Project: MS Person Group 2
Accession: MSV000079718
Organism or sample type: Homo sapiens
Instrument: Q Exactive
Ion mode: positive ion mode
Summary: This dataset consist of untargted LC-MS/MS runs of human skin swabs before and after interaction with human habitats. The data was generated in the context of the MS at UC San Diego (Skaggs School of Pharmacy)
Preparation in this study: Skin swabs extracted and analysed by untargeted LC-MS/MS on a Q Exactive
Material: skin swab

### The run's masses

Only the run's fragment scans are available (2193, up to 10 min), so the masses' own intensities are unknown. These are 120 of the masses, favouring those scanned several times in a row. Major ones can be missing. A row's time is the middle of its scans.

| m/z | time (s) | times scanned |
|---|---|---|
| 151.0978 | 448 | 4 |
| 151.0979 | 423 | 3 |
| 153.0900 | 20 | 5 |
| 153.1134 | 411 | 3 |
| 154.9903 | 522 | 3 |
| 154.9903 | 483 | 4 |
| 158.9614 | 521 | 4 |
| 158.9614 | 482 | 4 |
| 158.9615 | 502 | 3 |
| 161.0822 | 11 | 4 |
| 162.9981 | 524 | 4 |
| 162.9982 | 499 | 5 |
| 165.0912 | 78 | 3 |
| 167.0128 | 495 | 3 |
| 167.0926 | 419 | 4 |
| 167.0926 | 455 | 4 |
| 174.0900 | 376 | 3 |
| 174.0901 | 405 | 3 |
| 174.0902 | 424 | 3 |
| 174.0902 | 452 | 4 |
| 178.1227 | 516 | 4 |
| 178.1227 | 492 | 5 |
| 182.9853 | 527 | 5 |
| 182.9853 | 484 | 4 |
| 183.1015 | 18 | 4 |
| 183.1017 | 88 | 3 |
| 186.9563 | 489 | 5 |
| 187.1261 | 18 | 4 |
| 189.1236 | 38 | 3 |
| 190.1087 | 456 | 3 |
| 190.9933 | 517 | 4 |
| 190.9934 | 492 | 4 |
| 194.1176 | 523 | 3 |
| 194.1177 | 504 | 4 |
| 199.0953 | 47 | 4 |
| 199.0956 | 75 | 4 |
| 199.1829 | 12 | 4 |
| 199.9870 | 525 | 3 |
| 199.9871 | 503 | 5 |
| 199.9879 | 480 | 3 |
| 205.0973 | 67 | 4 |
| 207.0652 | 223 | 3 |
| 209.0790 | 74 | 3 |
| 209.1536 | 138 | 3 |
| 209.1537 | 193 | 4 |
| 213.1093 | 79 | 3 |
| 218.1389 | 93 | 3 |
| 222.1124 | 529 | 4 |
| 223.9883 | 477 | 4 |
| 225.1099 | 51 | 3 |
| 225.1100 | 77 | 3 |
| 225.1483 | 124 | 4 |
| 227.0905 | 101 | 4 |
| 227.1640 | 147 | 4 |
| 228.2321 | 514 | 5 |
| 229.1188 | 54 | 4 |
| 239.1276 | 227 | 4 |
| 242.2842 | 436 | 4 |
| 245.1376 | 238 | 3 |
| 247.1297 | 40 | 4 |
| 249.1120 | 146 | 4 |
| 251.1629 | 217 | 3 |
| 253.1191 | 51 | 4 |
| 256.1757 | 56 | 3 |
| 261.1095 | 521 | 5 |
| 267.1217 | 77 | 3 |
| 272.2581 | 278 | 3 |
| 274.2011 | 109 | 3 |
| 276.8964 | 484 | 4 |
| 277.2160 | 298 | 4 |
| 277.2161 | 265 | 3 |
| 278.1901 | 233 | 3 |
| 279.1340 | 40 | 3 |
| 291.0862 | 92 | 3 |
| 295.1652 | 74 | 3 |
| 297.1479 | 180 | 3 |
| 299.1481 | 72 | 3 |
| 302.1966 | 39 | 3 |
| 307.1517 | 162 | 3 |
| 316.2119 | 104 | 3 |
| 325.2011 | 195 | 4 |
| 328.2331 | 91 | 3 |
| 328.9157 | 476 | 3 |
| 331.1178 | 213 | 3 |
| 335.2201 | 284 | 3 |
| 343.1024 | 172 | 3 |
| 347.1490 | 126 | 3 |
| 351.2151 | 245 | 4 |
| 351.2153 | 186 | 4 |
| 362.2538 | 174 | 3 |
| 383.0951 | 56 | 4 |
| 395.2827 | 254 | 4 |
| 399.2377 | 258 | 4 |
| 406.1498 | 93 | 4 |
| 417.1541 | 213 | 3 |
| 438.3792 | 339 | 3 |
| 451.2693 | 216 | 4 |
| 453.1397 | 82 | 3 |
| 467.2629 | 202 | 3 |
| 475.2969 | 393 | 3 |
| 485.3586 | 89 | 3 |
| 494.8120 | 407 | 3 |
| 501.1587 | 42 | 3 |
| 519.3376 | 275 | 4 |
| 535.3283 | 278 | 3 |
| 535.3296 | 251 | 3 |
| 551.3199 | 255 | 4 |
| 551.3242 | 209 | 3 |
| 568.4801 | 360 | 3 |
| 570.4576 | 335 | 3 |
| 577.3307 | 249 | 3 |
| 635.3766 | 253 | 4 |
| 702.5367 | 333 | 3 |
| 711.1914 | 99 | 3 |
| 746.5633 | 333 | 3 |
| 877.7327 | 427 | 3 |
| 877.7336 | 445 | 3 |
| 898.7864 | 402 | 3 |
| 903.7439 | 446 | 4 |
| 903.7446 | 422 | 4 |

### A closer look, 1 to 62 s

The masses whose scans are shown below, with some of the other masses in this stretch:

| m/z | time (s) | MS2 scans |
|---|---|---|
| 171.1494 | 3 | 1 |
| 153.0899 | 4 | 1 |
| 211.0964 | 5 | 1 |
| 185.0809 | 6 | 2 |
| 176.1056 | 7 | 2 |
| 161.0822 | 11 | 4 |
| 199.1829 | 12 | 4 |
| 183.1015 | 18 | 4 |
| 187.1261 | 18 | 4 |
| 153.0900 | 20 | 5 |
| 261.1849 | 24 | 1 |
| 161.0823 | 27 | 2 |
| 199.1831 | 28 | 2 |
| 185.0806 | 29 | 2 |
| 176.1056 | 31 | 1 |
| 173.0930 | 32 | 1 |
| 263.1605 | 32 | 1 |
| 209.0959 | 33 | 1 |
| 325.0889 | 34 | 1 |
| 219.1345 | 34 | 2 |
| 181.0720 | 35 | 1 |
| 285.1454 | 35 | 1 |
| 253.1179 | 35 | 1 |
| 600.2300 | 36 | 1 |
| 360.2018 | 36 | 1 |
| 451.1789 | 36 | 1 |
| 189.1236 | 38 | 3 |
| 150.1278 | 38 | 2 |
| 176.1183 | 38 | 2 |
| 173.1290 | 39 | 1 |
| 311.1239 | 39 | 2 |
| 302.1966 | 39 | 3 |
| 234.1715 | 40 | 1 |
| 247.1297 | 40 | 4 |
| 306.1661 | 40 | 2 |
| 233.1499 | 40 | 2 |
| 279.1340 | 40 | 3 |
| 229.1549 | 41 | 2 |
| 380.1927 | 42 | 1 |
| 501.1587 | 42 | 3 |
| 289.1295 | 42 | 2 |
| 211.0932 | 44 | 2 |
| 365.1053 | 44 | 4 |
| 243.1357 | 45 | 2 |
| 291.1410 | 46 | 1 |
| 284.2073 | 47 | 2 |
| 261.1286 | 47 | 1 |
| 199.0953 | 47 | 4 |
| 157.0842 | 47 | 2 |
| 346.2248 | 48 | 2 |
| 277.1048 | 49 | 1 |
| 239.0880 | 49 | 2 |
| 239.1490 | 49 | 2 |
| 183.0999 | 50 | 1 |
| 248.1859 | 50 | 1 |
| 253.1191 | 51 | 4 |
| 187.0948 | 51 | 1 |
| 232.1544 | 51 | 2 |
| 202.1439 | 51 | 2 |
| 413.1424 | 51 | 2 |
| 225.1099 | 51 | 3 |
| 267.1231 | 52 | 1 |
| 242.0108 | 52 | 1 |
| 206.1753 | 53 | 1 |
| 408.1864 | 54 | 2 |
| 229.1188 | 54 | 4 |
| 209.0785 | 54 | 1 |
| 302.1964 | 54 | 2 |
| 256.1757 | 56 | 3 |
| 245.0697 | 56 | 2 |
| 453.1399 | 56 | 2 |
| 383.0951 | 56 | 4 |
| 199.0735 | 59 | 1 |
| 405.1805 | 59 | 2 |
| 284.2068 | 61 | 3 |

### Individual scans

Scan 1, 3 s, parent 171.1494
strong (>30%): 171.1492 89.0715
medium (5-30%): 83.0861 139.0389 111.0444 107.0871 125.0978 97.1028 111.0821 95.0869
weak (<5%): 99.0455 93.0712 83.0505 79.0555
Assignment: C9H19N2O+; most likely C9H18N2O as [M+H]+. No structure assigned. (p = 0.90).
Chance of each structure for C9H18N2O [M+H]+: 3-Cyclohexyl-1,1-dimethylurea, CN(C)C(=O)NC1CCCCC1 (25%); 1-Cyclohexyl-3-ethylurea, CCNC(=O)NC1CCCCC1 (5%); something else (70%)
Fragment ions: 83.0861 = C6H11+; 89.0715 = C3H9N2O+; 171.1492 = precursor

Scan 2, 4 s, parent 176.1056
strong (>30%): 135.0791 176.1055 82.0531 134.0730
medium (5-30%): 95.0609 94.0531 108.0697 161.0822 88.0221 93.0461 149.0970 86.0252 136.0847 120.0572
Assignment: Fragments with one fitting formula: 161.0822 C8H9N4+. No formula scored well. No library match.

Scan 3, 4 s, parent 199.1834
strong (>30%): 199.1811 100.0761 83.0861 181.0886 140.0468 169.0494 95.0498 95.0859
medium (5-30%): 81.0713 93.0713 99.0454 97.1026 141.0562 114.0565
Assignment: No formula scored well. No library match.

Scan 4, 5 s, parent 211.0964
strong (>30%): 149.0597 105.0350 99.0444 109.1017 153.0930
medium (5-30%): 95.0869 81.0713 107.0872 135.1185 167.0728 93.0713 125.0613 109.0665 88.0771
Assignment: The ion is C11H15O4+. A better scan would help confirm this.

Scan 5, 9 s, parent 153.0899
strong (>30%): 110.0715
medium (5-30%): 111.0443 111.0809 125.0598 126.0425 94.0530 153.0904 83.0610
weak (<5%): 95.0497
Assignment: C9H13O2+; most likely C9H12O2 as [M+H]+. No structure assigned.

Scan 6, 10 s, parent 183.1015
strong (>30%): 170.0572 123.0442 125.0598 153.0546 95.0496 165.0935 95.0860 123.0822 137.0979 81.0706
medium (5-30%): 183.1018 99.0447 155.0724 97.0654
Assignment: C10H15O3+; most likely C10H14O3 as [M+H]+. No structure assigned. (p = 0.85).
Fragment ions: 81.0706 = C6H9+; 95.0496 = C6H7O+; 95.0860 = C7H11+; 97.0654 = C6H9O+; 99.0447 = C5H7O2+; 123.0442 = C7H7O2+; 125.0598 = C7H9O2+; 153.0546 = C8H9O3+; 183.1018 = precursor

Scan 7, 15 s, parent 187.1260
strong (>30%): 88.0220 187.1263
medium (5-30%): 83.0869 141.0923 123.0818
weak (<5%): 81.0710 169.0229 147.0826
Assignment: Tentatively 3-cyclohexyl-1,1-dimethylthiourea, CN(C)C(=S)NC1CCCCC1 (C9H18N2S, [M+H]+). (p = 0.64).
Chance of each structure for C9H18N2S [M+H]+: 3-cyclohexyl-1,1-dimethylthiourea, CN(C)C(=S)NC1CCCCC1 (64%); something else (36%)
Fragment ions: 88.0220 = C3H6NS+; 187.1263 = precursor

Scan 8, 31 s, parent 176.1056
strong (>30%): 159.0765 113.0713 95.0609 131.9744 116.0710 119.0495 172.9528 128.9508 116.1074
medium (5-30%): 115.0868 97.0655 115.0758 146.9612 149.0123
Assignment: Fragments with one fitting formula: 115.0758 C6H11O2+, 97.0655 C6H9O+. No formula scored well. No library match.

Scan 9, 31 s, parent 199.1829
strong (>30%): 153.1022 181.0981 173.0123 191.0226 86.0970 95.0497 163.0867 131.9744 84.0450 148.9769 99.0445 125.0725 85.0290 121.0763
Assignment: Fragments with one fitting formula: 86.0970 C5H12N+, 84.0450 C4H6NO+. Commonly read as 86.0970 (leucine or isoleucine immonium), 84.0450 (glutamate or glutamine fragment), though other structures fit. No formula scored well. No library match.

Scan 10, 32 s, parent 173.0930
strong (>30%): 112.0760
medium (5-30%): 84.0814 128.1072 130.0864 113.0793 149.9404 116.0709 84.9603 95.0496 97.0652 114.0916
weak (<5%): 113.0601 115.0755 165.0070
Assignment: C7H13N2O3+; most likely C7H12N2O3 as [M+H]+. No structure assigned. (p = 0.86).
Fragment ions: 84.0814 = C5H10N+; 95.0496 = C6H7O+; 97.0652 = C6H9O+; 112.0760 = C6H10NO+; 113.0601 = C6H9O2+; 114.0916 = C6H12NO+; 115.0755 = C6H11O2+; 116.0709 = C5H10NO2+; 130.0864 = C6H12NO2+

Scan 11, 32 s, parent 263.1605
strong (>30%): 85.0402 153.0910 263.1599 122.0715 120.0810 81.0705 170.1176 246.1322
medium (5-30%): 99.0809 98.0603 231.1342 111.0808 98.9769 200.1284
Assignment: Precursor loses CH4O to 231.1342. Fragments with one fitting formula: 170.1176 C9H16NO2+, 122.0715 C6H8N3+, 111.0808 C7H11O+, 99.0809 C6H11O+, 98.0603 C5H8NO+, 85.0402 C3H5N2O+, 81.0705 C6H9+. No formula scored well. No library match.

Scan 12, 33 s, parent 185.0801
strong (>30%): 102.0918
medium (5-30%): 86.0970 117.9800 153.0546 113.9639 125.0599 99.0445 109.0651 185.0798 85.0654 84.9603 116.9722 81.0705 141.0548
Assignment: Precursor loses CH4O to 153.0546, C2H4O2 to 125.0599. Fragments with one fitting formula: 153.0546 C8H9O3+, 141.0548 C7H9O3+, 125.0599 C7H9O2+, 109.0651 C7H9O+, 99.0445 C5H7O2+, 85.0654 C5H9O+, 81.0705 C6H9+. No formula scored well. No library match.

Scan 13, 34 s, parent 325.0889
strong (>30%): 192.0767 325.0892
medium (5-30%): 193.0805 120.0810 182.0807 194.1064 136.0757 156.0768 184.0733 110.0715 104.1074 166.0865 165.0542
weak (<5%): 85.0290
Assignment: Fragments with one fitting formula: 156.0768 C6H10N3O2+, 136.0757 C8H10NO+, 120.0810 C8H10N+, 110.0715 C5H8N3+, 104.1074 C5H14NO+. Commonly read as 120.0810 (phenylalanine immonium), though other structures fit. Formula candidates: C11H13N6O6+ 0.10. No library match.

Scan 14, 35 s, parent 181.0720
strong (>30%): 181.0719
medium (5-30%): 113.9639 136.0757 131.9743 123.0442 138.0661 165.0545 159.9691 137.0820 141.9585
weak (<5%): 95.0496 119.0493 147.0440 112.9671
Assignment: Tentative composition C7H9N4O2+.

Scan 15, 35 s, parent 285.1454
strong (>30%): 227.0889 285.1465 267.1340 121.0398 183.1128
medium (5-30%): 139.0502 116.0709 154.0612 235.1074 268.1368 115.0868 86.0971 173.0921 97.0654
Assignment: Fragments with one fitting formula: 173.0921 C7H13N2O3+, 139.0502 C6H7N2O2+, 116.0709 C5H10NO2+, 115.0868 C5H11N2O+, 97.0654 C6H9O+, 86.0971 C5H12N+. No formula scored well. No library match.

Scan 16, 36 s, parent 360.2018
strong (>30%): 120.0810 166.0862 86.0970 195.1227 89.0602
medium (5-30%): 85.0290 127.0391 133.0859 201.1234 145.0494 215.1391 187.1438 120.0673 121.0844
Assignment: Fragments with one fitting formula: 133.0859 C6H13O3+, 127.0391 C6H7O3+, 120.0810 C8H10N+, 89.0602 C4H9O2+, 86.0970 C5H12N+, 85.0290 C4H5O2+. Commonly read as 133.0859 (polyethylene glycol unit), 120.0810 (phenylalanine immonium), 89.0602 (polyethylene glycol unit), though other structures fit. No formula scored well. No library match.

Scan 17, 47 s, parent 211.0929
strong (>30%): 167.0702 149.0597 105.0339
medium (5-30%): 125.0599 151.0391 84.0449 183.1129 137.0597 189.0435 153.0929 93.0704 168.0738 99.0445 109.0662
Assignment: Fragments with one fitting formula: 99.0445 C5H7O2+. No formula scored well. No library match.

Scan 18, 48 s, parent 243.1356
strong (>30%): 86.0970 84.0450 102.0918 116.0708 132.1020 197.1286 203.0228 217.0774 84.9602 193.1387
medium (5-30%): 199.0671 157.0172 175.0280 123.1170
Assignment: Tentative composition C11H19N2O4+. (p = 0.71).
Fragment ions: 84.0450 = C4H6NO+; 86.0970 = C5H12N+; 102.0918 = C5H12NO+; 116.0708 = C5H10NO2+; 123.1170 = C9H15+; 132.1020 = C6H14NO2+; 197.1286 = C10H17N2O2+

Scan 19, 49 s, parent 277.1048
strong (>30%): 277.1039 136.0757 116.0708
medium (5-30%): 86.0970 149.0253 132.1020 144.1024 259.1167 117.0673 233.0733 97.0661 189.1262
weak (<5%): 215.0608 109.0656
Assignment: Fragments with one fitting formula: 144.1024 C7H14NO2+, 136.0757 C8H10NO+, 132.1020 C6H14NO2+, 116.0708 C5H10NO2+, 109.0656 C7H9O+, 86.0970 C5H12N+. Commonly read as 136.0757 (tyrosine immonium), 86.0970 (leucine or isoleucine immonium), though other structures fit. No formula scored well. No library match.

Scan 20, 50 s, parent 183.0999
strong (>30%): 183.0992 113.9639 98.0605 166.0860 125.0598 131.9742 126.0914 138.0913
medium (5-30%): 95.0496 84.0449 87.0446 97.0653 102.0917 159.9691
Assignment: Fragments with one fitting formula: 138.0913 C8H12NO+, 126.0914 C7H12NO+, 125.0598 C7H9O2+, 102.0917 C5H12NO+, 87.0446 C4H7O2+. No formula scored well. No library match.

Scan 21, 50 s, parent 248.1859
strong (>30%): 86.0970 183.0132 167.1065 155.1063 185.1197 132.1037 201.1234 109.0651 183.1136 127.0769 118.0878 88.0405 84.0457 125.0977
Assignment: Tentative composition C12H26NO4+. A better scan would help confirm this. Much of the strong signal is not assigned to this ion.

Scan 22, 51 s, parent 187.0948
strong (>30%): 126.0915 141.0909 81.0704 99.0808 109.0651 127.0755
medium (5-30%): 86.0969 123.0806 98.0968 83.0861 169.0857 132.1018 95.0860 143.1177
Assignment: Precursor loses H2O to 169.0857. Fragments with one fitting formula: 141.0909 C8H13O2+, 127.0755 C7H11O2+, 109.0651 C7H9O+. No formula scored well. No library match.

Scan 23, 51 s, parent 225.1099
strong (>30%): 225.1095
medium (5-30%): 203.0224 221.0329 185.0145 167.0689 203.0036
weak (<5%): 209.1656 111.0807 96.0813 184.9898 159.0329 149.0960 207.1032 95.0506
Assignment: C10H18NaO4+; most likely C10H18O4 as [M+Na]+. No structure assigned.

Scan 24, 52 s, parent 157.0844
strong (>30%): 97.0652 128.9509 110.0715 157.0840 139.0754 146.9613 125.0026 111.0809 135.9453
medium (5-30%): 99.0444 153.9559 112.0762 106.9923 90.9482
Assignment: Fragments with one fitting formula: 112.0762 C6H10NO+, 110.0715 C5H8N3+, 99.0444 C5H7O2+. Commonly read as 110.0715 (histidine immonium), though other structures fit. No formula scored well. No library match.

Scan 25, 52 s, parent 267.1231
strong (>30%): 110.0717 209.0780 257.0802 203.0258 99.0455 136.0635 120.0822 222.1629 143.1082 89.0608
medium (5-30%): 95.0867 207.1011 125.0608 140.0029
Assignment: No formula scored well. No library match.

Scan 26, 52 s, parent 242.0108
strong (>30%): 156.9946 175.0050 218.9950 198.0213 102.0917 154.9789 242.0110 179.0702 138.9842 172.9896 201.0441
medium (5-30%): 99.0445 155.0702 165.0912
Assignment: Reads as iron adduct ion (FeC8H12NO4+). (p = 0.76)

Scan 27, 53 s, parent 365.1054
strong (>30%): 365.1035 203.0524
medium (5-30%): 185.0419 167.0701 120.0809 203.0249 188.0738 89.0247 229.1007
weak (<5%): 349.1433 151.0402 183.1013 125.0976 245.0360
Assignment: Precursor loses C6H10O5 to 203.0524, C6H12O6 to 185.0419. Fragments with one fitting formula: 120.0809 C8H10N+. Commonly read as 120.0809 (phenylalanine immonium), though other structures fit. Formula candidates: C15H23N2NaO3PS+ 0.08. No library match.

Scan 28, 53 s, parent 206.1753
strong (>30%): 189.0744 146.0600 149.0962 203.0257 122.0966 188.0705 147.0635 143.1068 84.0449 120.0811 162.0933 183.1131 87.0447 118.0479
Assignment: Tentative composition C10H24NO3+. A better scan would help confirm this. Much of the strong signal is not assigned to this ion.

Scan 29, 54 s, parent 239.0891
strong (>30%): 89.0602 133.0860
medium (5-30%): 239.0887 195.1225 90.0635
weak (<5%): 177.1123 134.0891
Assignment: C10H16NaO5+; most likely C10H16O5 as [M+Na]+. No structure assigned. A better scan would help confirm this. (p = 0.86).
Fragment ions: 89.0602 = C4H9O2+; 133.0860 = C6H13O3+; 239.0887 = precursor

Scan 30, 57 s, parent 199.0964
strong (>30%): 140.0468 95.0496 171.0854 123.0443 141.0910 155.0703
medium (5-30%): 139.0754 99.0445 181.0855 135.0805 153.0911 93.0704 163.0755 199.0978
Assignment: C10H15O4+; most likely C10H14O4 as [M+H]+. No structure assigned. A better scan would help confirm this. (p = 0.81).
Fragment ions: 93.0704 = C7H9+; 95.0496 = C6H7O+; 99.0445 = C5H7O2+; 123.0443 = C7H7O2+; 139.0754 = C8H11O2+; 140.0468 = C7H8O3+•; 141.0910 = C8H13O2+; 153.0911 = C9H13O2+; 155.0703 = C8H11O3+; 163.0755 = C10H11O2+; 181.0855 = C10H13O3+; 199.0978 = precursor

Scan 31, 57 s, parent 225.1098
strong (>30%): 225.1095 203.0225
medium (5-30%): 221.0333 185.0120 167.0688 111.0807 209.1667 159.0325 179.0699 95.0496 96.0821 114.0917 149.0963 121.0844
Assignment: Fragments with one fitting formula: 114.0917 C6H12NO+, 111.0807 C7H11O+. No formula scored well. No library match.

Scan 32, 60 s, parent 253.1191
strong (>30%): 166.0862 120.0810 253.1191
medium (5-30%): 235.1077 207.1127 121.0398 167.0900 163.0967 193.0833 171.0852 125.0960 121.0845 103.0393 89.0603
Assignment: C12H17N2O4+; most likely C12H16N2O4 as [M+H]+. No structure assigned. (p = 0.76).
Fragment ions: 89.0603 = C4H9O2+; 103.0393 = C4H7O3+; 120.0810 = C8H10N+; 121.0398 = C6H5N2O+; 166.0862 = C9H12NO2+; 207.1127 = C11H15N2O2+; 235.1077 = C12H15N2O3+; 253.1191 = precursor

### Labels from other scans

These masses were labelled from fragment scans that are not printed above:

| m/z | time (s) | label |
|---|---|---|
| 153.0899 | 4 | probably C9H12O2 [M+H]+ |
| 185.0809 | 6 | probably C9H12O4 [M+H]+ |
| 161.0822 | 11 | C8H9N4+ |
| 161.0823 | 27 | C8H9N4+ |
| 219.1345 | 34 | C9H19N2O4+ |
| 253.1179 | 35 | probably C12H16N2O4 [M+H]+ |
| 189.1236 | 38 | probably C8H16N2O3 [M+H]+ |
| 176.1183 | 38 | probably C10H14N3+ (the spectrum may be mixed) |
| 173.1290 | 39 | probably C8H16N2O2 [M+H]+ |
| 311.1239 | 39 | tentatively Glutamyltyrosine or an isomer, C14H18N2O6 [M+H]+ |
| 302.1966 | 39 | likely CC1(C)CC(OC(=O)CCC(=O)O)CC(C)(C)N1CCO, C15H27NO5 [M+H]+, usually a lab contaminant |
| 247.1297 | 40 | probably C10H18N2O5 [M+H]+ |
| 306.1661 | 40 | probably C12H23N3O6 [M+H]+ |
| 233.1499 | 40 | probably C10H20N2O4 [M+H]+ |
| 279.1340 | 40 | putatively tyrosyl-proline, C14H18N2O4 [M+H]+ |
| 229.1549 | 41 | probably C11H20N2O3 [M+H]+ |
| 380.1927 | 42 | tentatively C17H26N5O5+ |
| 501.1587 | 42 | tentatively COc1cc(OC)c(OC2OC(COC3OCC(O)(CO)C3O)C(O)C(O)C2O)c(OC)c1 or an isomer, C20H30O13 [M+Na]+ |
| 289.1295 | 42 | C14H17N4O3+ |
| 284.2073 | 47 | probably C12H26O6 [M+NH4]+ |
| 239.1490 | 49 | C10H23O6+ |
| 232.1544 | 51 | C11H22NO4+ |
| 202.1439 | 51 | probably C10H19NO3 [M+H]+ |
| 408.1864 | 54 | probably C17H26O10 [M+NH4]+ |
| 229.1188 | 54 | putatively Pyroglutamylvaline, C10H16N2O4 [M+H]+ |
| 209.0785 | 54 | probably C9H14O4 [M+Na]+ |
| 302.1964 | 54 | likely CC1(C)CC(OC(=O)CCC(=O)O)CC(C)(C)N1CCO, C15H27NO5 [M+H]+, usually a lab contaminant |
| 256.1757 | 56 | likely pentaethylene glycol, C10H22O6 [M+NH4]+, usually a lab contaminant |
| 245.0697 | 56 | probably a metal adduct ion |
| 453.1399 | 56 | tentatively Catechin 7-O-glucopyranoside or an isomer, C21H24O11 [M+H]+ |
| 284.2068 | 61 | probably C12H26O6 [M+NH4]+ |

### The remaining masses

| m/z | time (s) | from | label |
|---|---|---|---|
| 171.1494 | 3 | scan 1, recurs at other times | probably C9H18N2O [M+H]+ (perhaps background, or a peak's tail) |
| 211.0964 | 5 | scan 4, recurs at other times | probably C11H15O4+ (perhaps background, or a peak's tail) |
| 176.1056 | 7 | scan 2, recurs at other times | unassigned (perhaps background, or a peak's tail) |
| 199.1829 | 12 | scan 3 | unassigned |
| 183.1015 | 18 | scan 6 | probably C10H14O3 [M+H]+ |
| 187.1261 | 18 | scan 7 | tentatively 3-cyclohexyl-1,1-dimethylthiourea, C9H18N2S [M+H]+ |
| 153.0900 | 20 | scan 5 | probably C9H12O2 [M+H]+ |
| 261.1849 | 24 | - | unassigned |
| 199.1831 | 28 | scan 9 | unassigned |
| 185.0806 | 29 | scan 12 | unassigned |
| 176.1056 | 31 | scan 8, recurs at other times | unassigned (perhaps background, or a peak's tail) |
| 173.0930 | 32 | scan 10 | probably C7H12N2O3 [M+H]+ |
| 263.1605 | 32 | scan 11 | unassigned |
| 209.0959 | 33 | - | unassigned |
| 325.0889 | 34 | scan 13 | unassigned |
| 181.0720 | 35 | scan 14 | tentatively C7H9N4O2+ |
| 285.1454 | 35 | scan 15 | unassigned |
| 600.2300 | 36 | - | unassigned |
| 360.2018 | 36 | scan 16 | unassigned |
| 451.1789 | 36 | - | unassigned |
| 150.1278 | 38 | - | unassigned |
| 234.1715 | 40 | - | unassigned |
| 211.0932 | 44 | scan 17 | unassigned |
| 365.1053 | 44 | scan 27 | unassigned |
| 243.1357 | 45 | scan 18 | tentatively C11H19N2O4+ |
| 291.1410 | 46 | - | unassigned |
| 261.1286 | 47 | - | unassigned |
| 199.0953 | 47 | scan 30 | probably C10H14O4 [M+H]+ |
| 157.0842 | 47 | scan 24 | unassigned |
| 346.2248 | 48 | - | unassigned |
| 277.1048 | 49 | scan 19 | unassigned |
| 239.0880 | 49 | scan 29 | probably C10H16O5 [M+Na]+ |
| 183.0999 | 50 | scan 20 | unassigned |
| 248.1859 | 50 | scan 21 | tentatively C12H26NO4+ (the spectrum may be mixed) |
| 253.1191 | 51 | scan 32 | probably C12H16N2O4 [M+H]+ |
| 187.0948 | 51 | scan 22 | unassigned |
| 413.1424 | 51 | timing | probably [M+Na]+ of the molecule that gives 408.1864 (C17H26O10) |
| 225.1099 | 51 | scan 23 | probably C10H18O4 [M+Na]+ |
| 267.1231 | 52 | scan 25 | unassigned |
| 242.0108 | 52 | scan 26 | probably an iron adduct ion |
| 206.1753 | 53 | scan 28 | tentatively C10H24NO3+ (the spectrum may be mixed) |
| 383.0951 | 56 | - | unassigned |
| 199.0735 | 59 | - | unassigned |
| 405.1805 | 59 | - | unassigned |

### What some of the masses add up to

- At 54 s, 2 masses probably come from one molecule, C17H26O10: 408.1864 [M+NH4]+ and 413.1424 [M+Na]+.